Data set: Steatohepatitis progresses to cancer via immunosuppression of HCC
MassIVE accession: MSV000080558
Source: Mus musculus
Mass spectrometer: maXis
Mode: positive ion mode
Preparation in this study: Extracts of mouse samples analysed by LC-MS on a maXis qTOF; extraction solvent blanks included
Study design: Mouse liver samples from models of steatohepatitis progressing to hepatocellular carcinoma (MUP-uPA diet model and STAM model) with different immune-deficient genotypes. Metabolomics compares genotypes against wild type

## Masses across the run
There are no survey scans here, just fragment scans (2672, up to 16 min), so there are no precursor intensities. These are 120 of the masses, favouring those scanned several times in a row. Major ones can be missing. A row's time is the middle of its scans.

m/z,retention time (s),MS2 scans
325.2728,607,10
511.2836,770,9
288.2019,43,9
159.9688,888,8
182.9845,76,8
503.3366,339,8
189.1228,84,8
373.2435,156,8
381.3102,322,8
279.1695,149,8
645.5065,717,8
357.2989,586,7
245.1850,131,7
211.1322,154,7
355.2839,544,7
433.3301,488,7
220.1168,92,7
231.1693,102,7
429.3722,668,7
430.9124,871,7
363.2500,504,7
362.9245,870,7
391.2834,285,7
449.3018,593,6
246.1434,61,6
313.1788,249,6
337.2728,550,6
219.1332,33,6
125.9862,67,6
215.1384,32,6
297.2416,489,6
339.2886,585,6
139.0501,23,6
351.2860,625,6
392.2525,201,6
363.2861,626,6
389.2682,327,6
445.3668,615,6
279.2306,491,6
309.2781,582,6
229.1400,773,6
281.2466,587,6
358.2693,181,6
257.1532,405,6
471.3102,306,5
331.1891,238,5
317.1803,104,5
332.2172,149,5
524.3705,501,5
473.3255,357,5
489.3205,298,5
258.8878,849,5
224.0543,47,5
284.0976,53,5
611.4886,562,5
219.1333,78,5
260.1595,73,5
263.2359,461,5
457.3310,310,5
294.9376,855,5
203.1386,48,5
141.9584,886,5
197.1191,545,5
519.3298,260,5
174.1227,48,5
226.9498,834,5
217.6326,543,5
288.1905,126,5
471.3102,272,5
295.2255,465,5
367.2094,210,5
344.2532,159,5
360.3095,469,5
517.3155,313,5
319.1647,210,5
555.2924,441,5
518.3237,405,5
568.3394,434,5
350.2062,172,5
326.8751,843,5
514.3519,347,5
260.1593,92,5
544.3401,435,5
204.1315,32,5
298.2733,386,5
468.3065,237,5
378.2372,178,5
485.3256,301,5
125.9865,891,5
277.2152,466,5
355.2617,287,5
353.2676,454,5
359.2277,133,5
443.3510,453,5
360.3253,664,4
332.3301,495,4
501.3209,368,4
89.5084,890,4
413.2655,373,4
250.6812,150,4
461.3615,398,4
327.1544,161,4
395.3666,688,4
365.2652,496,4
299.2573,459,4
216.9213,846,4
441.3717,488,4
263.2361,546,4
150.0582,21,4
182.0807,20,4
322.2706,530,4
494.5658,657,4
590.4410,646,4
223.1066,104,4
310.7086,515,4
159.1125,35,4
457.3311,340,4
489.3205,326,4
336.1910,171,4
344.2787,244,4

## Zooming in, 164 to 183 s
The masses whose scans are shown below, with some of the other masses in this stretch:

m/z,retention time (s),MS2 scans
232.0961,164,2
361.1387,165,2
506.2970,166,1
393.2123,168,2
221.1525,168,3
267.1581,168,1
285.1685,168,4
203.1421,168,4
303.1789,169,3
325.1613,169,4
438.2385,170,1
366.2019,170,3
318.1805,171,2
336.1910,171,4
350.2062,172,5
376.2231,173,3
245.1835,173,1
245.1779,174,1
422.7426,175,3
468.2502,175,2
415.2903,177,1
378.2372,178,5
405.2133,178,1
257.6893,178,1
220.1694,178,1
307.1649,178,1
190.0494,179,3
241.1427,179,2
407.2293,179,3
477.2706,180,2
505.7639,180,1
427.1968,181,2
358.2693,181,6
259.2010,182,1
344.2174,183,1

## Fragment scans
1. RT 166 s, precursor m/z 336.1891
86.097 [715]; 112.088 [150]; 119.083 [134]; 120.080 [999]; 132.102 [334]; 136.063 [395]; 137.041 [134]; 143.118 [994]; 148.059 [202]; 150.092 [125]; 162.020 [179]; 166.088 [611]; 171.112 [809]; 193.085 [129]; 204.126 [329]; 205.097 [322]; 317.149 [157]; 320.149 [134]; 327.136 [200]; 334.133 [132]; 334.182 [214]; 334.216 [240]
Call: Likely formula C17H25N3O4 ([M+H]+, ion C17H26N3O4+). This scan alone may not settle the call.
Peak assignments: 120.080 C8H10N+; 132.102 C6H14NO2+; 136.063 C7H8N2O+•; 143.118 C7H15N2O+; 150.092 C9H12NO+; 171.112 C8H15N2O2+; 193.085 C11H13O3+; 204.126 C12H16N2O+•; 205.097 C11H13N2O2+
Candidates for C17H25N3O4 [M+H]+, with the chance of each: Phe-Gly-Leu, CC(C)CC(NC(=O)CNC(=O)C(N)Cc1ccccc1)C(=O)O, p=14%; Gly-Phe-Leu, CC(C)CC(NC(=O)C(Cc1ccccc1)NC(=O)CN)C(=O)O, p=10%; Leu-Gly-Phe, CC(C)CC(N)C(=O)NCC(=O)NC(Cc1ccccc1)C(=O)O, p=5%; Gly-Phe-Ile, CCC(C)C(NC(=O)C(Cc1ccccc1)NC(=O)CN)C(=O)O, p=4%; Phe-Gly-Ile, CCC(C)C(NC(=O)CNC(=O)C(N)Cc1ccccc1)C(=O)O, p=4%; none of these, p=63%

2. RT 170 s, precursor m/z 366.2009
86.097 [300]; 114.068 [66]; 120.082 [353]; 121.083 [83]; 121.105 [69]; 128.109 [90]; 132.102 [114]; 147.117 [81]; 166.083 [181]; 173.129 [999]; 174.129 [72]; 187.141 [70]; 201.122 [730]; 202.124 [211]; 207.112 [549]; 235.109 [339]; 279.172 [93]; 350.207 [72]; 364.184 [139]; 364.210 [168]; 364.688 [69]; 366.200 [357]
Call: Likely formula C18H27N3O5 ([M+H]+, ion C18H28N3O5+).
Peak assignments: 86.097 C5H12N+; 132.102 C6H14NO2+; 147.117 C11H15+; 173.129 C8H17N2O2+; 201.122 C9H17N2O3+; 207.112 C11H15N2O2+; 235.109 C15H13N3+•; 366.200 C18H28N3O5+ precursor
Candidates for C18H27N3O5 [M+H]+, with the chance of each: Ser-Leu-Phe, CC(C)CC(NC(=O)C(N)CO)C(=O)NC(Cc1ccccc1)C(=O)O, p=14%; Leu-Ser-Phe, CC(C)CC(N)C(=O)NC(CO)C(=O)NC(Cc1ccccc1)C(=O)O, p=13%; Ser-Ile-Phe, CCC(C)C(NC(=O)C(N)CO)C(=O)NC(Cc1ccccc1)C(=O)O, p=7%; Ser-Phe-Leu, CC(C)CC(NC(=O)C(Cc1ccccc1)NC(=O)C(N)CO)C(=O)O, p=7%; none of these, p=59%

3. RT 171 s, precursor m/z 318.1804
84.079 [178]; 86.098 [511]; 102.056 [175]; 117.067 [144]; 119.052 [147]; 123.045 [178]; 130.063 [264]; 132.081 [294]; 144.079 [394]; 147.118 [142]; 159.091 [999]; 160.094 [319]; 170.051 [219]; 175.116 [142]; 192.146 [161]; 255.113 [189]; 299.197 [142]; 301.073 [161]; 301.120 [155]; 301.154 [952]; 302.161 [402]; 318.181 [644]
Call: Likely formula C17H23N3O3 ([M+H]+, ion C17H24N3O3+).

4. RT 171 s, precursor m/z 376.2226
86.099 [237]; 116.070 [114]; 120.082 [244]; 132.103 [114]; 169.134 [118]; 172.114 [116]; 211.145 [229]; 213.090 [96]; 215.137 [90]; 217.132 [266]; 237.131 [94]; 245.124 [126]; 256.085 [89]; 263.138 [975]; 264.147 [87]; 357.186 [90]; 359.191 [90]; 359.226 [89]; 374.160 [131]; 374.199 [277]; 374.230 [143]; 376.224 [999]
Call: Likely formula C20H29N3O4 ([M+H]+, ion C20H30N3O4+).
Peak assignments: 116.070 C5H10NO2+; 132.103 C6H14NO2+; 169.134 C9H17N2O+; 211.145 C11H19N2O2+; 213.090 C14H13O2+; 217.132 C13H17N2O+; 263.138 C14H19N2O3+; 376.224 C20H30N3O4+ precursor
Candidates for C20H29N3O4 [M+H]+, with the chance of each: Ile-Pro-Phe, CCC(C)C(N)C(=O)N1CCCC1C(=O)NC(Cc1ccccc1)C(=O)O, p=20%; CC(C)CC(N)C(=O)N1CCC(C(=O)NC(C(=O)O)c2ccccc2)CC1, p=12%; Ile-Phe-Pro, CCC(C)C(N)C(=O)NC(Cc1ccccc1)C(=O)N1CCCC1C(=O)O, p=11%; Leu-Pro-Phe, CC(C)CC(N)C(=O)N1CCCC1C(=O)NC(Cc1ccccc1)C(=O)O, p=9%; Leu-Phe-Pro, CC(C)CC(N)C(=O)NC(Cc1ccccc1)C(=O)N1CCCC1C(=O)O, p=6%; none of these, p=42%

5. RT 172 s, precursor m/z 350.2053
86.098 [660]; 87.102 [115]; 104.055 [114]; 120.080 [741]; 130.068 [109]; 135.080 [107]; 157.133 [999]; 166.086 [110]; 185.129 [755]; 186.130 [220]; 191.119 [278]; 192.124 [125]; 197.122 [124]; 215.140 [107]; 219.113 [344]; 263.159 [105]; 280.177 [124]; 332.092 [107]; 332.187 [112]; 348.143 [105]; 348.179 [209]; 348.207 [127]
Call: Likely formula C18H27N3O4 ([M+H]+, ion C18H28N3O4+).
Peak assignments: 120.080 C8H10N+; 135.080 C9H11O+; 157.133 C8H17N2O+; 166.086 C9H12NO2+; 185.129 C9H17N2O2+; 191.119 C11H15N2O+; 215.140 C13H17N3+•; 219.113 C12H15N2O2+; 280.177 C15H24N2O3+•
Candidates for C18H27N3O4 [M+H]+, with the chance of each: Leu-Ala-Phe, CC(C)CC(N)C(=O)NC(C)C(=O)NC(Cc1ccccc1)C(=O)O, p=10%; Ala-Leu-Phe, CC(C)CC(NC(=O)C(C)N)C(=O)NC(Cc1ccccc1)C(=O)O, p=9%; Ala-Ile-Phe, CCC(C)C(NC(=O)C(C)N)C(=O)NC(Cc1ccccc1)C(=O)O, p=7%; Ile-Ala-Phe, CCC(C)C(N)C(=O)NC(C)C(=O)NC(Cc1ccccc1)C(=O)O, p=7%; none of these, p=67%

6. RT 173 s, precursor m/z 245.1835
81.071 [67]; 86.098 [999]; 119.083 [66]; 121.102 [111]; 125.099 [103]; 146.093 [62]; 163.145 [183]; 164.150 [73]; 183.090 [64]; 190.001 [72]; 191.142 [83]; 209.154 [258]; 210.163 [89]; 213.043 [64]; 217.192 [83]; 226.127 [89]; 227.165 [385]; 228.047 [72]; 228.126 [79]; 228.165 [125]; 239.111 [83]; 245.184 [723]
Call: The ion is C12H25N2O3+. This scan alone may not settle the call.

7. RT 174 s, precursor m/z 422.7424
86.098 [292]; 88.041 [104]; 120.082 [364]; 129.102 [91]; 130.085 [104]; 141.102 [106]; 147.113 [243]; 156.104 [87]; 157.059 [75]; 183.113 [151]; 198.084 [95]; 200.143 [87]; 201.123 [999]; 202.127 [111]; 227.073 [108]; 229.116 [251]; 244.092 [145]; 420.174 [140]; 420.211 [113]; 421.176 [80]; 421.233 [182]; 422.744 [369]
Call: Fragments with one fitting formula: 147.113 C6H15N2O2+, 141.102 C7H13N2O+, 129.102 C6H13N2O+.

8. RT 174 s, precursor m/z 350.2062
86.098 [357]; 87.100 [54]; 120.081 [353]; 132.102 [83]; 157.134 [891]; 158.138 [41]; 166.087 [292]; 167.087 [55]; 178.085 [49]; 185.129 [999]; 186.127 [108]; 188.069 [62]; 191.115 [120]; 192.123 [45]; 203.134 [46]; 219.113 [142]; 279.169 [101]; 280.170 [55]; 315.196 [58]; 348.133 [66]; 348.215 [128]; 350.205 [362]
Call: [M+H]+ of C18H27N3O4; a weak lead is Ala-Leu-Phe, CC(C)CC(NC(=O)C(C)N)C(=O)NC(Cc1ccccc1)C(=O)O or something close to it. Class: Polypeptides.
Peak assignments: 120.081 C8H10N+; 132.102 C6H14NO2+; 157.134 C8H17N2O+; 178.085 C10H12NO2+; 185.129 C9H17N2O2+; 186.127 C13H16N+; 188.069 C11H10NO2+; 192.123 C8H18NO4+; 219.113 C12H15N2O2+; 279.169 C15H23N2O3+; 350.205 C18H28N3O4+ precursor
Candidates for C18H27N3O4 [M+H]+, with the chance of each: Ala-Leu-Phe, CC(C)CC(NC(=O)C(C)N)C(=O)NC(Cc1ccccc1)C(=O)O, p=40%; Ala-Ile-Phe, CCC(C)C(NC(=O)C(C)N)C(=O)NC(Cc1ccccc1)C(=O)O, p=4%; Ala-Phe-Leu, CC(C)CC(NC(=O)C(Cc1ccccc1)NC(=O)C(C)N)C(=O)O, p=3%; none of these, p=53%

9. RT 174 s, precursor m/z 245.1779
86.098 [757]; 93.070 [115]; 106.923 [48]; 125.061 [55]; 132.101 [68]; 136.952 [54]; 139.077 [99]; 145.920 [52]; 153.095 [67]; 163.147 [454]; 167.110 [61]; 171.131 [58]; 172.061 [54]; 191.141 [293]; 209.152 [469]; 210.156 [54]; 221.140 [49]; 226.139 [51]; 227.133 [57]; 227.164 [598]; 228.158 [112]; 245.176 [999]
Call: Not annotated.

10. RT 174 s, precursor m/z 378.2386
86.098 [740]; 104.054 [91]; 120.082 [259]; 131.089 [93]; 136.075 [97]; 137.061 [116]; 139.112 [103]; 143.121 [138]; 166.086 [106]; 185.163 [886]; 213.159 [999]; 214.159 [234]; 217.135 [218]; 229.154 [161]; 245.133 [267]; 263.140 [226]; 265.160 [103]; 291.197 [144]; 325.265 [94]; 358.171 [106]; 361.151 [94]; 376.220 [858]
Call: Likely formula C20H31N3O4 ([M+H]+, ion C20H32N3O4+). This scan alone may not settle the call.
Peak assignments: 136.075 C8H10NO+; 139.112 C9H15O+; 166.086 C9H12NO2+; 185.163 C10H21N2O+; 213.159 C11H21N2O2+; 214.159 C15H20N+; 229.154 C11H21N2O3+; 245.133 C19H17+; 263.140 C14H19N2O3+
Candidates for C20H31N3O4 [M+H]+, with the chance of each: Leu-Val-Phe, CC(C)CC(N)C(=O)NC(C(=O)NC(Cc1ccccc1)C(=O)O)C(C)C, p=5%; Val-Ile-Phe, CCC(C)C(NC(=O)C(N)C(C)C)C(=O)NC(Cc1ccccc1)C(=O)O, p=5%; Ile-Val-Phe, CCC(C)C(N)C(=O)NC(C(=O)NC(Cc1ccccc1)C(=O)O)C(C)C, p=4%; none of these, p=86%

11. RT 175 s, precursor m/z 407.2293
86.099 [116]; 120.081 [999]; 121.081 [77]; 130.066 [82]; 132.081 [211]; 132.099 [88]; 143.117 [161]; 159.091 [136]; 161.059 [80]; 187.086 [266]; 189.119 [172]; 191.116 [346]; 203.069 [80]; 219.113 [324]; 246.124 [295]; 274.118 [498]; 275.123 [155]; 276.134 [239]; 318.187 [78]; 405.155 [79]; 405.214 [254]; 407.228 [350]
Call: Best ion formula, uncertain: C20H31N4O5+. This scan alone may not settle the call.
Peak assignments: 120.081 C8H10N+; 130.066 C9H8N+; 132.081 C9H10N+; 143.117 C7H15N2O+; 159.091 C10H11N2+; 161.059 C10H9O2+; 187.086 C11H11N2O+; 203.069 C12H11O3+; 219.113 C12H15N2O2+; 274.118 C14H16N3O3+; 276.134 C14H18N3O3+; 407.228 C20H31N4O5+ precursor

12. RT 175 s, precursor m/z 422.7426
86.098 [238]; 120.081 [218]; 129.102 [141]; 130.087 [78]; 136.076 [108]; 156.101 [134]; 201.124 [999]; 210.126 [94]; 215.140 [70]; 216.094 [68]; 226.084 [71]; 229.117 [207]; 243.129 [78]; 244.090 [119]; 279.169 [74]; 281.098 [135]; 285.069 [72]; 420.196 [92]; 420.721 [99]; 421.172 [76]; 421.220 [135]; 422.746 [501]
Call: Fragments with one fitting formula: 136.076 C8H10NO+, 129.102 C6H13N2O+, 120.081 C8H10N+. Often a marker: 120.081 (phenylalanine immonium); isomers are possible.

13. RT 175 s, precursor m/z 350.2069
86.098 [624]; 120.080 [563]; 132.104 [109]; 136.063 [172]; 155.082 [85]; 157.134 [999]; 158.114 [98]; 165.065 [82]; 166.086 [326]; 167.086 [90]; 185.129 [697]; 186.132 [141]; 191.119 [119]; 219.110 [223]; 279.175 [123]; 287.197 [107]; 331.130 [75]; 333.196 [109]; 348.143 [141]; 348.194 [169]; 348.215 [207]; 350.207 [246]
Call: The ion is C18H28N3O4+. This scan alone may not settle the call.

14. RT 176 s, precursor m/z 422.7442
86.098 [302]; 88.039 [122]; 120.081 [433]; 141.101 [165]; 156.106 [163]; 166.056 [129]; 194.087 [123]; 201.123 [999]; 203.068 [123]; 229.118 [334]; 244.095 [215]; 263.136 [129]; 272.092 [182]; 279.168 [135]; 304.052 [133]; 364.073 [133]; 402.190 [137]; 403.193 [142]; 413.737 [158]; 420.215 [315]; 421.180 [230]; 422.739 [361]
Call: Fragments with one fitting formula: 120.081 C8H10N+, 88.039 C3H6NO2+. Often a marker: 120.081 (phenylalanine immonium); isomers are possible.

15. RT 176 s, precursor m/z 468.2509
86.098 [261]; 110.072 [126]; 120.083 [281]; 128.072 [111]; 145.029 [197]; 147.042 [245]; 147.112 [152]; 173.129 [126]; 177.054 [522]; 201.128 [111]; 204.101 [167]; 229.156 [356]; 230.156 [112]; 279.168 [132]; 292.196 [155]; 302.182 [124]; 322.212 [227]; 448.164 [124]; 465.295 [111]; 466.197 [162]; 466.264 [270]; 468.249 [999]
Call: Best ion formula, uncertain: C26H34N3O5+. This scan alone may not settle the call.
Peak assignments: 110.072 C5H8N3+; 145.029 C9H5O2+; 147.042 C7H5N3O+•; 147.112 C6H15N2O2+; 173.129 C8H17N2O2+; 177.054 C10H9O3+; 201.128 C14H17O+; 204.101 C12H14NO2+; 229.156 C14H19N3+•; 322.212 C17H28N3O3+; 468.249 C26H34N3O5+ precursor
Candidates for C26H33N3O5 [M+H]+, with the chance of each: COc1cc(C=CC(=O)NCCCNCCCCNC(=O)C=Cc2ccc(O)cc2)ccc1O, p=9%; COc1cc(C=CC(=O)NCCCCNCCCNC(=O)C=Cc2ccc(O)cc2)ccc1O, p=9%; none of these, p=82%

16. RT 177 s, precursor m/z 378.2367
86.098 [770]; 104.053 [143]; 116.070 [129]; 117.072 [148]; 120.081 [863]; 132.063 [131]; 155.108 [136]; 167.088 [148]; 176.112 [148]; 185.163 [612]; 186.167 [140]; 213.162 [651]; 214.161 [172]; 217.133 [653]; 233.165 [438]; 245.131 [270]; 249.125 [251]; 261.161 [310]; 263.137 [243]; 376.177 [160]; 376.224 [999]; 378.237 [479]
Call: Best ion formula, uncertain: C20H32N3O4+.

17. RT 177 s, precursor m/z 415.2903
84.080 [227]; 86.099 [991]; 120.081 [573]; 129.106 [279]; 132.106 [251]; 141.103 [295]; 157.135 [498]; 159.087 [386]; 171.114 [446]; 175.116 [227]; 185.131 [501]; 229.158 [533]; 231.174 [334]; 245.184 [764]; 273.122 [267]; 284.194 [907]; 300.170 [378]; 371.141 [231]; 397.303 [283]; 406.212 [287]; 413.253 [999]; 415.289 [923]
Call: Best ion formula, uncertain: C20H39N4O5+. This scan alone may not settle the call. Much of the strong signal is not assigned to this ion.

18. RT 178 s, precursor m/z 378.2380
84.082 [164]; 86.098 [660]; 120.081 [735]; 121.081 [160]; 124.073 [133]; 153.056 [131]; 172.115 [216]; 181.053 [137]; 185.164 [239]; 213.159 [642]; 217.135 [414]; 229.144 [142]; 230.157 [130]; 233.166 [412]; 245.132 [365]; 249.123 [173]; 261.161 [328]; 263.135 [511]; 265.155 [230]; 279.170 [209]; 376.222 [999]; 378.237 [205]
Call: Best ion formula, uncertain: C20H32N3O4+.

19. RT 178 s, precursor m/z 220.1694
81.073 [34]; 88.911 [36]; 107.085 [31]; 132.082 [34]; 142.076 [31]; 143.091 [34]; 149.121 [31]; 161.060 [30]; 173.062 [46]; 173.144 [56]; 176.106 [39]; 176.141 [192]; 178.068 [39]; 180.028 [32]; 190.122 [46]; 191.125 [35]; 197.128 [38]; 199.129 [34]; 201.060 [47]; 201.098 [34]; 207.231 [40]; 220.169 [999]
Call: The ion is C14H22NO+. This scan alone may not settle the call.

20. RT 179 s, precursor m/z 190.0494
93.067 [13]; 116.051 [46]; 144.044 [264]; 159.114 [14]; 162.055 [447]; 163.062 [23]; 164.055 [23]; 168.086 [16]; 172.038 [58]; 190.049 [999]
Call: Tentatively Kynurenic acid, O=C(O)c1cc(=O)c2ccccc2[nH]1 (C10H7NO3, [M+H]+). This scan alone may not settle the call.
Peak assignments: 144.044 C9H6NO+; 162.055 C9H8NO2+; 172.038 C10H6NO2+; 190.049 C10H8NO3+ precursor
Candidates for C10H7NO3 [M+H]+, with the chance of each: Kynurenic acid, O=C(O)c1cc(=O)c2ccccc2[nH]1, p=54%; 8-hydroxy-2-quinolinecarboxylic acid, O=C(O)c1ccc2cccc(O)c2n1, p=10%; none of these, p=36%

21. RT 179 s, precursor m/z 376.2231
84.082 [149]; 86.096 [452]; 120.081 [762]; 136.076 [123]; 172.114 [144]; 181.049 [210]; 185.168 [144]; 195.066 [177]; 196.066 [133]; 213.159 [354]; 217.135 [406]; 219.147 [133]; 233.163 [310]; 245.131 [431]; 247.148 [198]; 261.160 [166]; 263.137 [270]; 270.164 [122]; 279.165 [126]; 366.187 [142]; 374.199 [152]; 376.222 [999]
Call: Likely formula C20H29N3O4 ([M+H]+, ion C20H30N3O4+). This scan alone may not settle the call.
Peak assignments: 86.096 C5H12N+; 120.081 C8H10N+; 181.049 C9H9O4+; 213.159 C11H21N2O2+; 233.163 C14H21N2O+; 245.131 C19H17+; 247.148 C19H19+; 261.160 C15H21N2O2+; 376.222 C20H30N3O4+ precursor
Candidates for C20H29N3O4 [M+H]+, with the chance of each: Phe-Pro-Ile, CCC(C)C(NC(=O)C1CCCN1C(=O)C(N)Cc1ccccc1)C(=O)O, p=18%; Pro-Phe-Ile, CCC(C)C(NC(=O)C(Cc1ccccc1)NC(=O)C1CCCN1)C(=O)O, p=5%; none of these, p=77%

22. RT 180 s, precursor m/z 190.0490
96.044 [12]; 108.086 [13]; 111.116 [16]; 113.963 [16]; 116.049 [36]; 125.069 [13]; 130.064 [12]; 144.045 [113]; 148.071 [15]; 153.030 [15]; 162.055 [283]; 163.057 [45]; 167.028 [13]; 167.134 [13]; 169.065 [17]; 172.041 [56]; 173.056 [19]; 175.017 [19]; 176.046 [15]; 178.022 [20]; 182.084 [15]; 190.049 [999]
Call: Tentatively Kynurenic acid, O=C(O)c1cc(=O)c2ccccc2[nH]1 (C10H7NO3, [M+H]+). This scan alone may not settle the call.
Peak assignments: 116.049 C8H6N+; 144.045 C9H6NO+; 162.055 C9H8NO2+; 190.049 C10H8NO3+ precursor
Candidates for C10H7NO3 [M+H]+, with the chance of each: Kynurenic acid, O=C(O)c1cc(=O)c2ccccc2[nH]1, p=54%; 8-hydroxy-2-quinolinecarboxylic acid, O=C(O)c1ccc2cccc(O)c2n1, p=10%; none of these, p=36%

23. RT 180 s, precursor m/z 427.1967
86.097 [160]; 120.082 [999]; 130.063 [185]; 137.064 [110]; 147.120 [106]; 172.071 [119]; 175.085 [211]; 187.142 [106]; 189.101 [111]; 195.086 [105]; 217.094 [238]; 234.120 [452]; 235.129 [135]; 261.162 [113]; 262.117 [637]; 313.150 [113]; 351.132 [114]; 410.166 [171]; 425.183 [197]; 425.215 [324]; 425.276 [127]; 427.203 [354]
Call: Likely formula C22H26N4O5 ([M+H]+, ion C22H27N4O5+).
Peak assignments: 172.071 C6H10N3O3+; 175.085 C10H11N2O+; 189.101 C11H13N2O+; 195.086 C8H11N4O2+; 235.129 C9H19N2O5+; 261.162 C20H21+; 262.117 C13H16N3O3+; 313.150 C13H21N4O5+; 351.132 C20H19N2O4+

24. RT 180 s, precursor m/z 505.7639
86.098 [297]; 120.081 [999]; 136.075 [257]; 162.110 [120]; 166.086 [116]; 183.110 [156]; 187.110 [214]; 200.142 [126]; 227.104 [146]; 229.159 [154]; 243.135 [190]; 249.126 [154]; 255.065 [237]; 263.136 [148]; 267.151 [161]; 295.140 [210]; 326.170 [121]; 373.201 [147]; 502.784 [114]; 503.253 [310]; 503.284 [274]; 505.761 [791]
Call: Fragments with one fitting formula: 120.081 C8H10N+. Often a marker: 120.081 (phenylalanine immonium); isomers are possible.

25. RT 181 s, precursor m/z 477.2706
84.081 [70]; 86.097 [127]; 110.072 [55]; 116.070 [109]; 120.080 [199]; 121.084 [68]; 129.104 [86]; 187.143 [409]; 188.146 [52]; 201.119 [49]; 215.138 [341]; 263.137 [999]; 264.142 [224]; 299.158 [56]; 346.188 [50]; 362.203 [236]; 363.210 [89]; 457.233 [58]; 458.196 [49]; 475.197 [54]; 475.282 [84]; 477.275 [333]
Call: Likely formula C24H36N4O6 ([M+H]+, ion C24H37N4O6+). Class: Polypeptides.
Peak assignments: 84.081 C5H10N+; 86.097 C5H12N+; 116.070 C5H10NO2+; 120.080 C8H10N+; 187.143 C9H19N2O2+; 215.138 C10H19N2O3+; 263.137 C14H19N2O3+; 299.158 C14H23N2O5+; 477.275 C24H37N4O6+ precursor
Candidates for C24H36N4O6 [M+H]+, with the chance of each: CCC(C)C(NC(=O)C(N)C(C)O)C(=O)NC(Cc1ccccc1)C(=O)N1CCCC1C(=O)O (in silico), p=11%; CC(C)CC(NC(=O)C(N)C(C)O)C(=O)NC(Cc1ccccc1)C(=O)N1CCCC1C(=O)O (in silico), p=6%; none of these, p=83%

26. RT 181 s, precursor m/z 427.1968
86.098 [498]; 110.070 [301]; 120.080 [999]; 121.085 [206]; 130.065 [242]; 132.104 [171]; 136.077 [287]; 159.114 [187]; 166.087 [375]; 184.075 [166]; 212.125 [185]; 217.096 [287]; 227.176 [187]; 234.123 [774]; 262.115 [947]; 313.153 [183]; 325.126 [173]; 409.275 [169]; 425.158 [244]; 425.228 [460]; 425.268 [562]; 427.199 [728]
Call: [M+H]+ of C22H26N4O5; a weak lead is PheGlyGlyPhe, NC(Cc1ccccc1)C(=O)NCC(=O)NCC(=O)NC(Cc1ccccc1)C(=O)O or something close to it.

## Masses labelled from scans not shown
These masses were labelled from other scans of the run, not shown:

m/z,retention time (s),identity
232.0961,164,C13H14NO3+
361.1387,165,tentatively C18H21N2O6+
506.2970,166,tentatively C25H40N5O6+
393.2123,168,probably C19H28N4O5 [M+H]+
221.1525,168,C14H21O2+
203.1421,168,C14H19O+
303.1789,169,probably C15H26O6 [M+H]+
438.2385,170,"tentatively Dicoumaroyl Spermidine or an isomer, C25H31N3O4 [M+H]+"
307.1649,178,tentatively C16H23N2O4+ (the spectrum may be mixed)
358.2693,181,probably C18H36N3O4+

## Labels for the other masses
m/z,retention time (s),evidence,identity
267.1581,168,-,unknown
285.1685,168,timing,probably [M+H-H2O]+ of the molecule that gives 303.1789 (C15H26O6)
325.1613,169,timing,probably [M+Na]+ of the molecule that gives 303.1789 (C15H26O6)
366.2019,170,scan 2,probably C18H27N3O5 [M+H]+
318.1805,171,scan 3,probably C17H23N3O3 [M+H]+
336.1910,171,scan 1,probably C17H25N3O4 [M+H]+
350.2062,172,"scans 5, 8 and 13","tentatively Ala-Leu-Phe or an isomer, C18H27N3O4 [M+H]+"
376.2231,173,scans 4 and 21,probably C20H29N3O4 [M+H]+
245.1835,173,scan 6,probably C12H25N2O3+
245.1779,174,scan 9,unknown
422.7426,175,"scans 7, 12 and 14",unknown
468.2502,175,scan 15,tentatively C26H34N3O5+
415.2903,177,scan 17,tentatively C20H39N4O5+ (the spectrum may be mixed)
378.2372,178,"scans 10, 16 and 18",probably C20H31N3O4 [M+H]+
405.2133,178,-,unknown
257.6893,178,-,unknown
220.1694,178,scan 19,probably C14H22NO+
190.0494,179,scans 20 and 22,"tentatively Kynurenic acid, C10H7NO3 [M+H]+"
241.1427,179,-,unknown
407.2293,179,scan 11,tentatively C20H31N4O5+
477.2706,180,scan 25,probably C24H36N4O6 [M+H]+
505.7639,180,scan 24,unknown
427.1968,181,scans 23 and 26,"tentatively PheGlyGlyPhe or an isomer, C22H26N4O5 [M+H]+"
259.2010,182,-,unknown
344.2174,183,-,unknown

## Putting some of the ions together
- At 169 s, 3 masses probably come from one molecule, C15H26O6: 303.1789 [M+H]+, 325.1613 [M+Na]+ and 285.1685 [M+H-H2O]+.